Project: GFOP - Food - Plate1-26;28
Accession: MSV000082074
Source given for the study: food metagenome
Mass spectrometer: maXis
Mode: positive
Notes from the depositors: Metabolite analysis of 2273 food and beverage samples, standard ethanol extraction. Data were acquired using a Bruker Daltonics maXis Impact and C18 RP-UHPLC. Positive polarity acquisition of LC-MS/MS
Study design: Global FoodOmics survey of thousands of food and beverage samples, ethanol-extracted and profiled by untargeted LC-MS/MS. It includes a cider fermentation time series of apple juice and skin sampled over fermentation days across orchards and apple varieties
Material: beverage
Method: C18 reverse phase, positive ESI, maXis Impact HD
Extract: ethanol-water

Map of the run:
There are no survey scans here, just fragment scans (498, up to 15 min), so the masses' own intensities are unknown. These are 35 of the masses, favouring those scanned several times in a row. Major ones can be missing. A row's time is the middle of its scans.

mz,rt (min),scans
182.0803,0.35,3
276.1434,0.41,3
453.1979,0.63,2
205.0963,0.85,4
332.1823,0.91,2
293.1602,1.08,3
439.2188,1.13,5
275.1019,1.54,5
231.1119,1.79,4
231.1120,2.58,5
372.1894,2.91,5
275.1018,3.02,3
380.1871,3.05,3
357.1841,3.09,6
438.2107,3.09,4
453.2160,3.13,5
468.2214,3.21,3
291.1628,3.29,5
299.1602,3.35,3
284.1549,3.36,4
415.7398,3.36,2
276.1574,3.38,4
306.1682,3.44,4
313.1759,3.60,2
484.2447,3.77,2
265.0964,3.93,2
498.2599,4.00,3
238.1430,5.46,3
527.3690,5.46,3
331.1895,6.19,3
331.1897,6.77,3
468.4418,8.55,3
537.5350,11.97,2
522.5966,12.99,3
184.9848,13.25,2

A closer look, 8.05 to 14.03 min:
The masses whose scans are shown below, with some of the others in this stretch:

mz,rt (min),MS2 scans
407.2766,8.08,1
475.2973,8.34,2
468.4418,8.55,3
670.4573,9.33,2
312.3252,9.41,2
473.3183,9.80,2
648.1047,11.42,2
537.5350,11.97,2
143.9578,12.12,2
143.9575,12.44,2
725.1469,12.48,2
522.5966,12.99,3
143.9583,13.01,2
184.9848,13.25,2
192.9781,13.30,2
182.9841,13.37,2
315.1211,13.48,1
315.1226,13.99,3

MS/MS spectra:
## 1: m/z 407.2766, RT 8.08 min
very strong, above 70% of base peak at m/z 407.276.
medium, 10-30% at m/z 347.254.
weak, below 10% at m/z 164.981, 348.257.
Tentatively Ardisianone, CCCCCCCCCCCCCC(CC1=CC(=O)C=C(OC)C1=O)OC(C)=O or a related isomer (C24H38O5, [M+H]+).
Assigned peaks: m/z 407.276 C24H39O5+ precursor; m/z 347.254 C22H35O3+ (C2H4O2 lost)

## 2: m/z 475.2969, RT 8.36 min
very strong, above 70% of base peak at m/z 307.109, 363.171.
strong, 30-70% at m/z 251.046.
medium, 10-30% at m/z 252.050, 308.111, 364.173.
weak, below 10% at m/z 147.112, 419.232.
Likely formula C28H43O4P ([M+H]+, ion C28H44O4P+). Likely class: Organic phosphoric acids and derivatives.
Assigned peaks: m/z 419.232 C24H36O4P+ (C4H8 lost); m/z 363.171 C20H28O4P+; m/z 307.109 C16H20O4P+; m/z 251.046 C12H12O4P+

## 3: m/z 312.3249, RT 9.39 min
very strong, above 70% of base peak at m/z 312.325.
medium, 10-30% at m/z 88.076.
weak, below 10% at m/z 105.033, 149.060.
Likely formula C20H41NO ([M+H]+, ion C20H42NO+).
Assigned peaks: m/z 312.325 C20H42NO+ precursor; m/z 88.076 C4H10NO+
Structure candidates for C20H41NO [M+H]+, most likely first: N-hexadecylbutanamide, CCCCCCCCCCCCCCCCNC(=O)CCC, p=6%; 4-hexadecylmorpholine, CCCCCCCCCCCCCCCCN1CCOCC1, p=4%; N-hexadecyl-2-methylpropanamide, CCCCCCCCCCCCCCCCNC(=O)C(C)C, p=4%; something else, p=86%

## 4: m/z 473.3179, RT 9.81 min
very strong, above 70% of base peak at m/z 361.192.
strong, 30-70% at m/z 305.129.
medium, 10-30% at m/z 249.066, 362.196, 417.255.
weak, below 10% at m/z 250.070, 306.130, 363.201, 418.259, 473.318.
Likely formula C29H45O3P ([M+H]+, ion C29H46O3P+). Likely class: Benzene and substituted derivatives.
Assigned peaks: m/z 473.318 C29H46O3P+ precursor; m/z 417.255 C25H38O3P+ (C4H8 lost); m/z 361.192 C21H30O3P+; m/z 305.129 C17H22O3P+; m/z 249.066 C13H14O3P+
Structure candidates for C29H45O3P [M+H]+, most likely first: CC(C)(C)c1ccc(OP(C)(=O)Oc2ccc(C(C)(C)C)cc2C(C)(C)C)c(C(C)(C)C)c1, p=25%; bis(2,4-ditert-butylphenyl) methyl phosphite, COP(Oc1ccc(C(C)(C)C)cc1C(C)(C)C)Oc1ccc(C(C)(C)C)cc1C(C)(C)C, p=14%; Cc1cc(C(C)(C)C)c(OP(O)Oc2ccc(C(C)(C)C)cc2C(C)(C)C)c(C(C)(C)C)c1, p=11%; something else, p=50%

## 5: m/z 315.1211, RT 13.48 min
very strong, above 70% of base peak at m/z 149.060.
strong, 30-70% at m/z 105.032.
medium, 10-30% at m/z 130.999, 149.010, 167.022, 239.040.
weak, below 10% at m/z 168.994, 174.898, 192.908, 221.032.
[M+H]+ of C18H18O5: Diethylene glycol dibenzoate, O=C(OCCOCCOC(=O)c1ccccc1)c1ccccc1, or an isomer much like it.
Assigned peaks: m/z 149.060 C9H9O2+; m/z 105.032 C7H5O+
Structure candidates for C18H18O5 [M+H]+, most likely first: Diethylene glycol dibenzoate, O=C(OCCOCCOC(=O)c1ccccc1)c1ccccc1, p=41%; something else, p=59%

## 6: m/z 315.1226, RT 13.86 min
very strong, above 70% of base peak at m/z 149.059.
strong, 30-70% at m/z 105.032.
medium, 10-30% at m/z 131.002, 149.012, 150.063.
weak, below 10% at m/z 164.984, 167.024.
[M+H]+ of C18H18O5: Diethylene glycol dibenzoate, O=C(OCCOCCOC(=O)c1ccccc1)c1ccccc1, or an isomer much like it.
Assigned peaks: m/z 149.059 C9H9O2+; m/z 105.032 C7H5O+
Structure candidates for C18H18O5 [M+H]+, most likely first: Diethylene glycol dibenzoate, O=C(OCCOCCOC(=O)c1ccccc1)c1ccccc1, p=41%; something else, p=59%

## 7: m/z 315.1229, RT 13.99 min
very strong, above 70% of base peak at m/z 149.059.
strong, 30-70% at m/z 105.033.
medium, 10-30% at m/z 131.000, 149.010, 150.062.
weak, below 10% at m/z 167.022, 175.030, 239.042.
[M+H]+ of C18H18O5: Diethylene glycol dibenzoate, O=C(OCCOCCOC(=O)c1ccccc1)c1ccccc1, or an isomer much like it.
Assigned peaks: m/z 149.059 C9H9O2+; m/z 105.033 C7H5O+
Structure candidates for C18H18O5 [M+H]+, most likely first: Diethylene glycol dibenzoate, O=C(OCCOCCOC(=O)c1ccccc1)c1ccccc1, p=41%; something else, p=59%

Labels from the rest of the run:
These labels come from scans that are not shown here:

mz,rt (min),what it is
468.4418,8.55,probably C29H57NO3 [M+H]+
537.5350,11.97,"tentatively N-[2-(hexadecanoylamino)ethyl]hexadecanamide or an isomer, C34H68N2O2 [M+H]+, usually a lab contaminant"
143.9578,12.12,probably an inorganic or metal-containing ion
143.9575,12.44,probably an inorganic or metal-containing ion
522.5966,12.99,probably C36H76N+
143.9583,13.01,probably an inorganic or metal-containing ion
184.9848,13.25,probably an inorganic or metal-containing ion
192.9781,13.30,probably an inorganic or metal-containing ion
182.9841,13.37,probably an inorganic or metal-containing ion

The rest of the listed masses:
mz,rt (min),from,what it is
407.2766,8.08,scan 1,"tentatively Ardisianone or an isomer, C24H38O5 [M+H]+"
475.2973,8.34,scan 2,probably C28H43O4P [M+H]+
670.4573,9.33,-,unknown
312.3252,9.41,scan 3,probably C20H41NO [M+H]+
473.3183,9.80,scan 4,probably C29H45O3P [M+H]+
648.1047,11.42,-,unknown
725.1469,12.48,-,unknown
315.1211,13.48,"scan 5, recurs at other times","Diethylene glycol dibenzoate or an isomer, C18H18O5 [M+H]+, usually a lab contaminant (perhaps background, or a peak's tail)"
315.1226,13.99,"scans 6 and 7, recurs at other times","Diethylene glycol dibenzoate or an isomer, C18H18O5 [M+H]+, usually a lab contaminant (perhaps background, or a peak's tail)"